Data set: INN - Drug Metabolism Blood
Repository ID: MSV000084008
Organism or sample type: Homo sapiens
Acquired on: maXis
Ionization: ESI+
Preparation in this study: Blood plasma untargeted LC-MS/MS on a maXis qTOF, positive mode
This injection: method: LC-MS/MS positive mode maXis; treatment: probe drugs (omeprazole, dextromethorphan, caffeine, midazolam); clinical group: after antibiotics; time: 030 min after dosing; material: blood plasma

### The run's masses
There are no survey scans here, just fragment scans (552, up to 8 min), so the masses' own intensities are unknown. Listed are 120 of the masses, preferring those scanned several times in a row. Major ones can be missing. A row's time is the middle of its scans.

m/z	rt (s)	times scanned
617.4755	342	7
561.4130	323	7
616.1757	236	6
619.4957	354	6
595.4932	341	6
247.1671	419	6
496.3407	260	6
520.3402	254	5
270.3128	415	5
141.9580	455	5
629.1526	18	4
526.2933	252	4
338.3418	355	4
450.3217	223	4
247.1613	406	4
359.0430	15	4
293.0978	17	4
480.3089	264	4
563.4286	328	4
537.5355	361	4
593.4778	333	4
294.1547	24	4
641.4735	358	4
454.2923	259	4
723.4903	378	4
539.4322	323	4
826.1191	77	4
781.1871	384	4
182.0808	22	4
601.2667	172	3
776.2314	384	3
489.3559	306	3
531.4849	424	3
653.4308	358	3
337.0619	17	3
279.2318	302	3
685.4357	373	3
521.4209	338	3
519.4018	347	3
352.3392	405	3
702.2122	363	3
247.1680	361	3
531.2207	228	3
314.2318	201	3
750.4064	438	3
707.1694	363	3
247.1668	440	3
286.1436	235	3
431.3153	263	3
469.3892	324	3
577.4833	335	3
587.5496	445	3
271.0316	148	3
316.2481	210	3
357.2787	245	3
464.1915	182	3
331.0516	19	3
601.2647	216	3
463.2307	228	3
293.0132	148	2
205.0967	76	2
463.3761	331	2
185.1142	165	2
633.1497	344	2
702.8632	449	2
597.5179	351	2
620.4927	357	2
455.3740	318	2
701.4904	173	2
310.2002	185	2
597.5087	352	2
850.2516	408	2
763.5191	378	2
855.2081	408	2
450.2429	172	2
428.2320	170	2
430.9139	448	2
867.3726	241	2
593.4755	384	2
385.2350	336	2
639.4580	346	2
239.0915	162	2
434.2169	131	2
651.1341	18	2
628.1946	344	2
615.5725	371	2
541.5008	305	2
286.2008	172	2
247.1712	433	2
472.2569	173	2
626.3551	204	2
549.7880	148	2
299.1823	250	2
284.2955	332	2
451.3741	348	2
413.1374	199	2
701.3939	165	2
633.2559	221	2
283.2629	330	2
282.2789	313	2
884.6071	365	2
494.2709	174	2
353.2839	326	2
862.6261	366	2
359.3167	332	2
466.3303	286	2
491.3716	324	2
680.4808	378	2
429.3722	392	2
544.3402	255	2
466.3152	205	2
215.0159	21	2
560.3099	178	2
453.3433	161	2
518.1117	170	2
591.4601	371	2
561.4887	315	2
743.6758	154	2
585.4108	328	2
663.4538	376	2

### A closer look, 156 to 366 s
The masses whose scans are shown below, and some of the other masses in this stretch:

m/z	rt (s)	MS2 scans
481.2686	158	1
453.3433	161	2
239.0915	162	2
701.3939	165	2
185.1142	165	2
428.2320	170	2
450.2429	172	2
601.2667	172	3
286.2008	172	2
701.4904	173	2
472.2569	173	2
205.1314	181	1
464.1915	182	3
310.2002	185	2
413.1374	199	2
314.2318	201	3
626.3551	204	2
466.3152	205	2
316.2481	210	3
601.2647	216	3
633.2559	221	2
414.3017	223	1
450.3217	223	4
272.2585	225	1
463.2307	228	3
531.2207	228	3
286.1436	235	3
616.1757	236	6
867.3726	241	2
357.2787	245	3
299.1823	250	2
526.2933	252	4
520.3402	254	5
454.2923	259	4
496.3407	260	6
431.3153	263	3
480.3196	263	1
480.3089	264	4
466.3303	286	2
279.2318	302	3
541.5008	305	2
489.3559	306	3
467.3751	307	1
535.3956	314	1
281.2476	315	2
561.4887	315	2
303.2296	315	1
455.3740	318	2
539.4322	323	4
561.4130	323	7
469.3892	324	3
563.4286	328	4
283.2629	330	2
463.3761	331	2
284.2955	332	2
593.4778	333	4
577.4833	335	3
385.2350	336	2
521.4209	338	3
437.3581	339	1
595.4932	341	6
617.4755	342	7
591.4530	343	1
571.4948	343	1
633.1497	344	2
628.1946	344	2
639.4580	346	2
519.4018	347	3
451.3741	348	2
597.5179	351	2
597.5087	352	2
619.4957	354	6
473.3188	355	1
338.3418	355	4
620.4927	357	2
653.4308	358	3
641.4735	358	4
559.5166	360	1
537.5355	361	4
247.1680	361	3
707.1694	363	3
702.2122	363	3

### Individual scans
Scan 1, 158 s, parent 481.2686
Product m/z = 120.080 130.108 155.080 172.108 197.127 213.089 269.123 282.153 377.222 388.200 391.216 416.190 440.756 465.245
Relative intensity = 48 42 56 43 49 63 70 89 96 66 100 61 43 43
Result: No formula scored well. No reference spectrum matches.

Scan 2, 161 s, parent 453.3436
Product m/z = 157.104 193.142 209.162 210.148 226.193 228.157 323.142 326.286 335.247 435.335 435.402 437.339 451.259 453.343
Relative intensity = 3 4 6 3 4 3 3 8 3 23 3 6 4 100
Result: [M+H]+ of C24H44N4O4; best candidate, uncertain: O=C1CCCCC(=O)NCCCCCCNC(=O)CCCCC(=O)NCCCCCCN1. Likely class: Lactams. A better scan would help confirm this.
Assigned peaks: 193.142: C9H21O4+ | 209.162: C7H21N4O3+ | 210.148: C12H20NO2+ | 226.193: C12H24N3O+ | 228.157: C12H22NO3+ | 326.286: C23H36N+ | 435.335: C24H43N4O3+ loss of H2O | 453.343: C24H45N4O4+ precursor
Chance of each structure for C24H44N4O4 [M+H]+: O=C1CCCCC(=O)NCCCCCCNC(=O)CCCCC(=O)NCCCCCCN1, p=58% | O=C1CCCCCNC(=O)CCCCCNC(=O)CCCCCNC(=O)CCCCCN1, p=7% | none of these, p=35%

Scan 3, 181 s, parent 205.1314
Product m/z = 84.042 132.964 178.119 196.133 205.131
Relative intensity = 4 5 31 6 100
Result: The ion is C10H18N2NaO+. A better scan would help confirm this.
Assigned peaks: 84.042: C2H7NNaO+ | 178.119: C9H17NNaO+ loss of HCN | 205.131: C10H18N2NaO+ precursor

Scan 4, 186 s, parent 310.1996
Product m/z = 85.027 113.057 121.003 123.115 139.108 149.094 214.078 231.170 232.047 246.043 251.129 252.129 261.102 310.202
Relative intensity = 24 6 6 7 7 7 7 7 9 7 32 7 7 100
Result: The ion is C17H28NO4+. A better scan would help confirm this.

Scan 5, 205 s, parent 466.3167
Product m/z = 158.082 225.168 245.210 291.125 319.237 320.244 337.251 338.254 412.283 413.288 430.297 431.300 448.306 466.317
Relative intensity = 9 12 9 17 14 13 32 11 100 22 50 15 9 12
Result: Tentatively glycocholic acid, CC(CCC(=O)NCC(=O)O)C1CCC2C3C(O)CC4CC(O)CCC4(C)C3CC(O)C12C or a related isomer (C26H43NO6, [M+H]+). Likely class: Steroids and steroid derivatives.
Assigned peaks: 158.082: C7H12NO3+ | 245.210: C14H29O3+ | 320.244: C16H34NO5+ | 337.251: C24H33O+ | 412.283: C26H38NO3+ loss of 3 H2O | 430.297: C26H40NO4+ loss of 2 H2O | 448.306: C26H42NO5+ loss of H2O | 466.317: C26H44NO6+ precursor
Chance of each structure for C26H43NO6 [M+H]+: glycocholic acid, CC(CCC(=O)NCC(=O)O)C1CCC2C3C(O)CC4CC(O)CCC4(C)C3CC(O)C12C, p=11% | glycohyocholic acid, CC(CCC(=O)NCC(=O)O)C1CCC2C3C(O)C(O)C4CC(O)CCC4(C)C3CCC12C, p=11% | CC(CCC(=O)NCC(=O)O)C1CCC2C3(O)CCC4CC(O)CCC4(C)C3CC(O)C12C, p=5% | CC(CCC(=O)NCC(=O)O)C1CCC2C3CC(O)C4(O)CC(O)CCC4(C)C3CCC12C, p=3% | none of these, p=70%

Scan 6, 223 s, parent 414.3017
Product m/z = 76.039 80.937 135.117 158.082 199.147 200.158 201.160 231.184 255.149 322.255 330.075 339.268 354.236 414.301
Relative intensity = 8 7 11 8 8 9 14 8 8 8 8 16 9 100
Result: The ion is C26H40NO3+. A better scan would help confirm this.
Assigned peaks: 76.039: C2H6NO2+ | 135.117: C10H15+ | 158.082: C7H12NO3+ | 199.147: C15H19+ | 322.255: C23H32N+ loss of C3H8O3 | 339.268: C24H35O+ loss of C2H5NO2 | 414.301: C26H40NO3+ precursor
Chance of each structure for C26H41NO4 [M+H-H2O]+: CC(CCC(=O)NCC(=O)O)C1CCC2C3CC=C4CC(O)CCC4(C)C3CCC12C, p=21% | none of these, p=79%

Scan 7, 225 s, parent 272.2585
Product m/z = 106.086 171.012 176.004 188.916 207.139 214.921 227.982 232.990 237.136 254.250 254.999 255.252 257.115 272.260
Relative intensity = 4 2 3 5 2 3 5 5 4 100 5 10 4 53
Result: The ion is C16H34NO2+. A better scan would help confirm this.
Assigned peaks: 254.250: C16H32NO+ loss of H2O | 272.260: C16H34NO2+ precursor
Chance of each structure for C16H33NO2 [M+H]+: 3-dehydrohexadecasphinganine, CCCCCCCCCCCCCC(=O)C(N)CO, p=14% | none of these, p=86%

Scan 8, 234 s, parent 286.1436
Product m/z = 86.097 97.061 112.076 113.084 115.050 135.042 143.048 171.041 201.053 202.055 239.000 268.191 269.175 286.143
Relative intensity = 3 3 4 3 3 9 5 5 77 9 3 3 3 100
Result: The ion is C17H20NO3+. A better scan would help confirm this.
Assigned peaks: 112.076: C6H10NO+ | 143.048: C10H7O+ | 201.053: C12H9O3+ loss of C5H11N | 286.143: C17H20NO3+ precursor

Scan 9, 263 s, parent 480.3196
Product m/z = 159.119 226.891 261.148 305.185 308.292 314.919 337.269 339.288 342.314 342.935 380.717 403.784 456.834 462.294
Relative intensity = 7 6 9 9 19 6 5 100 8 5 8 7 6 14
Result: Candidate ion formulas, none certain: C27H47NO4P+, score 0.67; C23H46NO9+, score 0.11. If right, neutral C27H46NO4P, [M+H]+. Assuming C27H47NO4P+: fragment formulas: 342.314 C24H40N+, 308.292 C20H38NO+, 305.185 C15H30O4P+, 159.119 C12H15+. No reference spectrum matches.

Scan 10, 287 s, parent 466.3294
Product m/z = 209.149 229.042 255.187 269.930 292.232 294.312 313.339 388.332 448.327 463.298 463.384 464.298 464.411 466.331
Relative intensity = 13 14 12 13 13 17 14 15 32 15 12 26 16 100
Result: Tentative composition C23H49NO6P+. A better scan would help confirm this.

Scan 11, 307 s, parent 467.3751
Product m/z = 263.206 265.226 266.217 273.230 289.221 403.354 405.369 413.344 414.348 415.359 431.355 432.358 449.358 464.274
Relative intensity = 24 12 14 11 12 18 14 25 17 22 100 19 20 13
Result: Tentative composition C28H51O5+. A better scan would help confirm this.
Assigned peaks: 403.354: C27H47O2+ loss of CH2O2 + H2O | 405.369: C27H49O2+ loss of CH2O3 | 413.344: C28H45O2+ loss of 3 H2O | 431.355: C28H47O3+ loss of 2 H2O | 449.358: C28H49O4+ loss of H2O

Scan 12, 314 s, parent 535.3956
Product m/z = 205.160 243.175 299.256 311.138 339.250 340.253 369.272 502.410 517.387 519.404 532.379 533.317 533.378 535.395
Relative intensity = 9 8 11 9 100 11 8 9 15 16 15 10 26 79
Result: Tentative composition C32H55O6+. A better scan would help confirm this.
Assigned peaks: 205.160: C14H21O+ | 243.175: C17H23O+ | 299.256: C18H35O3+ | 339.250: C20H35O4+ | 517.387: C32H53O5+ loss of H2O | 535.395: C32H55O6+ precursor

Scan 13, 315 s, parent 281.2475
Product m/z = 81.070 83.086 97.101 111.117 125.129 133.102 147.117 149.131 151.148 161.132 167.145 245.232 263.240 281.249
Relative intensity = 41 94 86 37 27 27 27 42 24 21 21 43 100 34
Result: Likely formula C18H32O2 ([M+H]+, ion C18H33O2+).
Assigned peaks: 81.070: C6H9+ | 83.086: C6H11+ | 97.101: C7H13+ | 111.117: C8H15+ | 133.102: C10H13+ | 147.117: C11H15+ | 149.131: C11H17+ | 151.148: C11H19+ | 167.145: C11H19O+ | 281.249: C18H33O2+ precursor

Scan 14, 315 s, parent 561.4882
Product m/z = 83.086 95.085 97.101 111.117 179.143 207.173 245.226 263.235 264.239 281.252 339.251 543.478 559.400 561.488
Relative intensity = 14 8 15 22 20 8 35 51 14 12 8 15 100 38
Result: The ion is C36H65O4+.
Assigned peaks: 83.086: C6H11+ | 95.085: C7H11+ | 97.101: C7H13+ | 111.117: C8H15+ | 179.143: C12H19O+ | 207.173: C14H23O+ | 245.226: C18H29+ | 263.235: C18H31O+ | 339.251: C20H35O4+ | 543.478: C36H63O3+ loss of H2O | 561.488: C36H65O4+ precursor

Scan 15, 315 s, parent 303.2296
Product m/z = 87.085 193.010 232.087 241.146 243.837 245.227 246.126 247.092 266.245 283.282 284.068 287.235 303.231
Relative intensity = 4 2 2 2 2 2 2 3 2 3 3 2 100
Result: Appears at about the same time as scan 13, and together they fit one molecule, C18H32O2, as [M+H]+ there and [M+Na]+ here. That would make the ion C18H32NaO2+.

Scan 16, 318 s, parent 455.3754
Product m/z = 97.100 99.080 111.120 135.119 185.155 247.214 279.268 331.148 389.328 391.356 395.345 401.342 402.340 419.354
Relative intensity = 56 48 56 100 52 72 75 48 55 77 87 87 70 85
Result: Tentative composition C27H51O5+. A better scan would help confirm this.

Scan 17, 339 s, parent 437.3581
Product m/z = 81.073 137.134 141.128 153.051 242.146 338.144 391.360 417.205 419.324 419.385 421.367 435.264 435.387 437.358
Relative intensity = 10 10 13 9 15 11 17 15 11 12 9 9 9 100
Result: Tentative composition C27H49O4+. A better scan would help confirm this.

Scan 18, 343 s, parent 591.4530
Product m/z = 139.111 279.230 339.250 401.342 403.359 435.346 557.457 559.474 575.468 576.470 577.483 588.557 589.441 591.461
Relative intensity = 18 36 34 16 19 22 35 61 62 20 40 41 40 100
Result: No formula scored well. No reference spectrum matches.

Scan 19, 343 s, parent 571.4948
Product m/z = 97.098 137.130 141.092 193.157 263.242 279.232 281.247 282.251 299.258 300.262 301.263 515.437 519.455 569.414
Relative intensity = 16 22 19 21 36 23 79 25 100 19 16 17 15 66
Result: Tentative composition C34H67O6+.

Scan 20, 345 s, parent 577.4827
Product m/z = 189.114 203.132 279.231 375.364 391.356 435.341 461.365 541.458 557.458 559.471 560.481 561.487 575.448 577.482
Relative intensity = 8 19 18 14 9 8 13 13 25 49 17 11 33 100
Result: Tentative composition C36H65O5+.
Assigned peaks: 189.114: C9H17O4+ | 279.231: C18H31O2+ | 375.364: C26H47O+ | 391.356: C26H47O2+ | 461.365: C29H49O4+ | 541.458: C36H61O3+ loss of 2 H2O | 559.471: C36H63O4+ loss of H2O | 577.482: C36H65O5+ precursor

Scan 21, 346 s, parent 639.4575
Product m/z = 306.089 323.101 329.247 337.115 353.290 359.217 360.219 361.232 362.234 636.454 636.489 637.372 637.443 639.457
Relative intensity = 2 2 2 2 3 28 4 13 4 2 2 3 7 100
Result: Candidate ion formulas, none certain: C35H63N2O8+, score 0.17. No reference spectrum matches.

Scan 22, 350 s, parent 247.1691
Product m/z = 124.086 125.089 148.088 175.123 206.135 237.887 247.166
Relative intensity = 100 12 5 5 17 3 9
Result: Tentative composition C12H19N6+. A better scan would help confirm this.
Assigned peaks: 124.086: C6H10N3+ | 148.088: C8H10N3+ loss of C4H9N3 | 247.166: C12H19N6+ precursor

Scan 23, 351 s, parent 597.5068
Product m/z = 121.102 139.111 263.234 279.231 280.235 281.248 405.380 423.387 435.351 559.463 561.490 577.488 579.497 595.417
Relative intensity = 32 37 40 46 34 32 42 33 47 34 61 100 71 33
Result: Tentative composition C36H69O6+. A better scan would help confirm this.

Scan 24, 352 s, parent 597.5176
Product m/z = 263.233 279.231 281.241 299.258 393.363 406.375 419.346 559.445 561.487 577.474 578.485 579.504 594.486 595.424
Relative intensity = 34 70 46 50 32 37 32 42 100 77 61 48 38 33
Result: Mass differences fit H2O to 579.504. No formula scored well. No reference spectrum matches.

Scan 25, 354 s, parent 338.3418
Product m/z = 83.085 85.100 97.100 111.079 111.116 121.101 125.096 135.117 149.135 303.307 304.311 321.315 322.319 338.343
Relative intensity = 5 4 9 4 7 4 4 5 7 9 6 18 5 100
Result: Likely formula C22H43NO ([M+H]+, ion C22H44NO+). Likely class: Fatty Acyls. A better scan would help confirm this.
Assigned peaks: 83.085: C6H11+ | 85.100: C6H13+ | 97.100: C7H13+ | 111.079: C7H11O+ | 111.116: C8H15+ | 121.101: C9H13+ | 125.096: C8H13O+ | 135.117: C10H15+ | 303.307: C22H39+ loss of H2O + NH3 | 321.315: C22H41O+ loss of NH3 | 338.343: C22H44NO+ precursor

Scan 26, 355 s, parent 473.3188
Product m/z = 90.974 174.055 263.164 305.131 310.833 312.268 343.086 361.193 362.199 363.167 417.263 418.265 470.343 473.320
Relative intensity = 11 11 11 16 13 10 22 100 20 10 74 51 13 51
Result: Likely formula C29H45O3P ([M+H]+, ion C29H46O3P+). Likely class: Benzene and substituted derivatives. A better scan would help confirm this.
Assigned peaks: 305.131: C17H22O3P+ | 361.193: C21H30O3P+ | 473.320: C29H46O3P+ precursor
Chance of each structure for C29H45O3P [M+H]+: CC(C)(C)c1ccc(OP(C)(=O)Oc2ccc(C(C)(C)C)cc2C(C)(C)C)c(C(C)(C)C)c1, p=22% | bis(2,4-ditert-butylphenyl) methyl phosphite, COP(Oc1ccc(C(C)(C)C)cc1C(C)(C)C)Oc1ccc(C(C)(C)C)cc1C(C)(C)C, p=12% | Cc1cc(C(C)(C)C)c(OP(O)Oc2ccc(C(C)(C)C)cc2C(C)(C)C)c(C(C)(C)C)c1, p=10% | none of these, p=56%

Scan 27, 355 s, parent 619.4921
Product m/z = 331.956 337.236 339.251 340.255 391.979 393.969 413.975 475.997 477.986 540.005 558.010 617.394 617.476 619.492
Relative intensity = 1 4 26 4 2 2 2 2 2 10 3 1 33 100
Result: Tentative composition C36H68NaO6+. This ion alone may not settle the call.

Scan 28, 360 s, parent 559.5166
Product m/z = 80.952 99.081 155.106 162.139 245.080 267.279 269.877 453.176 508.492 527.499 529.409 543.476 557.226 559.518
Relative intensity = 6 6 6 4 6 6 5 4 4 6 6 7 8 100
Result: The ion is C34H68N2NaO2+. This ion alone may not settle the call.

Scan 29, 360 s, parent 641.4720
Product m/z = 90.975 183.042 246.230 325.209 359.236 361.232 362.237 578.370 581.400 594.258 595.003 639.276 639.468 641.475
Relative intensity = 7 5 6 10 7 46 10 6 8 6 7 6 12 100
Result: Tentative composition C40H65O6+. A better scan would help confirm this.

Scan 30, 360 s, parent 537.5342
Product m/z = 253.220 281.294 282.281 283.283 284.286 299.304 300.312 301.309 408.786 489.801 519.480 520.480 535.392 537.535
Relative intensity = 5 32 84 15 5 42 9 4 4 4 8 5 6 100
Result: Tentatively N-[2-(hexadecanoylamino)ethyl]hexadecanamide, CCCCCCCCCCCCCCCC(=O)NCCNC(=O)CCCCCCCCCCCCCCC or a related isomer (C34H68N2O2, [M+H]+). Likely class: Fatty Acyls. A better scan would help confirm this.
Assigned peaks: 281.294: C18H37N2+ | 282.281: C18H36NO+ | 299.304: C18H39N2O+ | 537.535: C34H69N2O2+ precursor

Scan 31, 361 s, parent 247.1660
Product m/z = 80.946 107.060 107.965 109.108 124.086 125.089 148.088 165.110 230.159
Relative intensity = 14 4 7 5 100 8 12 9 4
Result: Tentative composition C12H19N6+. A better scan would help confirm this.
Assigned peaks: 107.060: C6H7N2+ | 124.086: C6H10N3+ | 148.088: C8H10N3+ loss of C4H9N3

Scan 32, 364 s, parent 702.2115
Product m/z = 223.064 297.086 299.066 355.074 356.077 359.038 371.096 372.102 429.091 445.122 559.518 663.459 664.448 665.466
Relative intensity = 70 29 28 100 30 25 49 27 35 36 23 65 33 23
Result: Reads as siloxane background ion. A better scan would help confirm this.

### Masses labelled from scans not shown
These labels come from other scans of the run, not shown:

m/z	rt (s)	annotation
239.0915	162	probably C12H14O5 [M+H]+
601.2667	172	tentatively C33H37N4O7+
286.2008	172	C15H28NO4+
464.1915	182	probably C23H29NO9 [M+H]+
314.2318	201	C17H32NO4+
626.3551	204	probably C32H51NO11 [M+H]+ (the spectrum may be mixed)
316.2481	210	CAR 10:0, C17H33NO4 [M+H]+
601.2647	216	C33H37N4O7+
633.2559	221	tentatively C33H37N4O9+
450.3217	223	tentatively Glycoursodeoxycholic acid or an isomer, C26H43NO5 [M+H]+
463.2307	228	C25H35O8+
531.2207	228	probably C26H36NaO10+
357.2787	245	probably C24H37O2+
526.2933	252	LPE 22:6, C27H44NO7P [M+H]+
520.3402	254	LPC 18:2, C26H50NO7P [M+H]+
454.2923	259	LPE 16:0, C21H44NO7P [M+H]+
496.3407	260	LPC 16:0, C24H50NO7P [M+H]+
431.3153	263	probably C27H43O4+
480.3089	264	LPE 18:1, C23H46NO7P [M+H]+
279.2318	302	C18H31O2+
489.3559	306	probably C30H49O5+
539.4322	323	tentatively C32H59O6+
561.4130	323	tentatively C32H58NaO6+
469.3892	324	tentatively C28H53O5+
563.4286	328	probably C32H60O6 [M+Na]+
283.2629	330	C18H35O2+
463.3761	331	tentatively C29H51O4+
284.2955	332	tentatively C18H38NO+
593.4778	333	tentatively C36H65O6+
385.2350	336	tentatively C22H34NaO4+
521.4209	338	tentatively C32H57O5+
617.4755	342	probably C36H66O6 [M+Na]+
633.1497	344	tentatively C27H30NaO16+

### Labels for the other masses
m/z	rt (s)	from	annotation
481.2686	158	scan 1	unlabelled
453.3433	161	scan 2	tentatively O=C1CCCCC(=O)NCCCCCCNC(=O)CCCCC(=O)NCCCCCCN1, C24H44N4O4 [M+H]+, usually a lab contaminant
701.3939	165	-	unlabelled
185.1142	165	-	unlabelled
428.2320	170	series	probably an ethoxylated polymer, one of a series with steps of C2H4O
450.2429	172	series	probably an ethoxylated polymer, one of a series with steps of C2H4O
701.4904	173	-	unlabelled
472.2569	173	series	probably an ethoxylated polymer, one of a series with steps of C2H4O
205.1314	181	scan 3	probably C10H18N2NaO+
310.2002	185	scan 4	probably C17H28NO4+
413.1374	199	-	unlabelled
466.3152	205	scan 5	tentatively glycocholic acid or an isomer, C26H43NO6 [M+H]+
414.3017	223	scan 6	probably C26H40NO3+
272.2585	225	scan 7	probably C16H34NO2+
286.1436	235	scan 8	probably C17H20NO3+
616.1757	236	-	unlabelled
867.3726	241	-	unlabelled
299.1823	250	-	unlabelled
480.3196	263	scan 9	unlabelled
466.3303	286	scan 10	tentatively C23H49NO6P+
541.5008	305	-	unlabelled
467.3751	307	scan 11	tentatively C28H51O5+
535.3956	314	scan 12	tentatively C32H55O6+
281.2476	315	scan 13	probably C18H32O2 [M+H]+
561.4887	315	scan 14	C36H65O4+
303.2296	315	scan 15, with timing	probably [M+Na]+ of the molecule that gives 281.2476 (C18H32O2)
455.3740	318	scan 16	tentatively C27H51O5+
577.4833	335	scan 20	tentatively C36H65O5+
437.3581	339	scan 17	tentatively C27H49O4+
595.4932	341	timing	probably [M+H]+ of the molecule that gives 617.4755 (C36H66O6)
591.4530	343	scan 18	unlabelled
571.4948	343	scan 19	tentatively C34H67O6+
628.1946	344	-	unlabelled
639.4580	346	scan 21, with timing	probably [M+2Na-H]+ of the molecule that gives 617.4755 (C36H66O6)
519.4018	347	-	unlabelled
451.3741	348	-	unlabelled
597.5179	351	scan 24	unlabelled
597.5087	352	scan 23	tentatively C36H69O6+
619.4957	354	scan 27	tentatively C36H68NaO6+
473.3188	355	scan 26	probably C29H45O3P [M+H]+
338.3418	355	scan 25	probably C22H43NO [M+H]+
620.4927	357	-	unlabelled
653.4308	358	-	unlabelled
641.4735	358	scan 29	tentatively C40H65O6+
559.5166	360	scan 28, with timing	probably [M+Na]+ of the molecule that gives 537.5355 (tentatively N-[2-(hexadecanoylamino)ethyl]hexadecanamide or an isomer), usually a lab contaminant
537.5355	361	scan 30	tentatively N-[2-(hexadecanoylamino)ethyl]hexadecanamide or an isomer, C34H68N2O2 [M+H]+, usually a lab contaminant
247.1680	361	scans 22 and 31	tentatively C12H19N6+
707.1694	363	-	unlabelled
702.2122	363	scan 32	probably a siloxane background ion

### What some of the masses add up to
- At 315 s, 2 masses probably come from one molecule, C18H32O2: 281.2476 [M+H]+ and 303.2296 [M+Na]+.
- At 342 s, 3 masses probably come from one molecule, C36H66O6: 617.4755 [M+Na]+, 595.4932 [M+H]+ and 639.4580 [M+2Na-H]+.
- At 361 s, 2 masses probably come from one molecule, tentatively N-[2-(hexadecanoylamino)ethyl]hexadecanamide or an isomer (C34H68N2O2), usually a lab contaminant: 537.5355 [M+H]+ and 559.5166 [M+Na]+.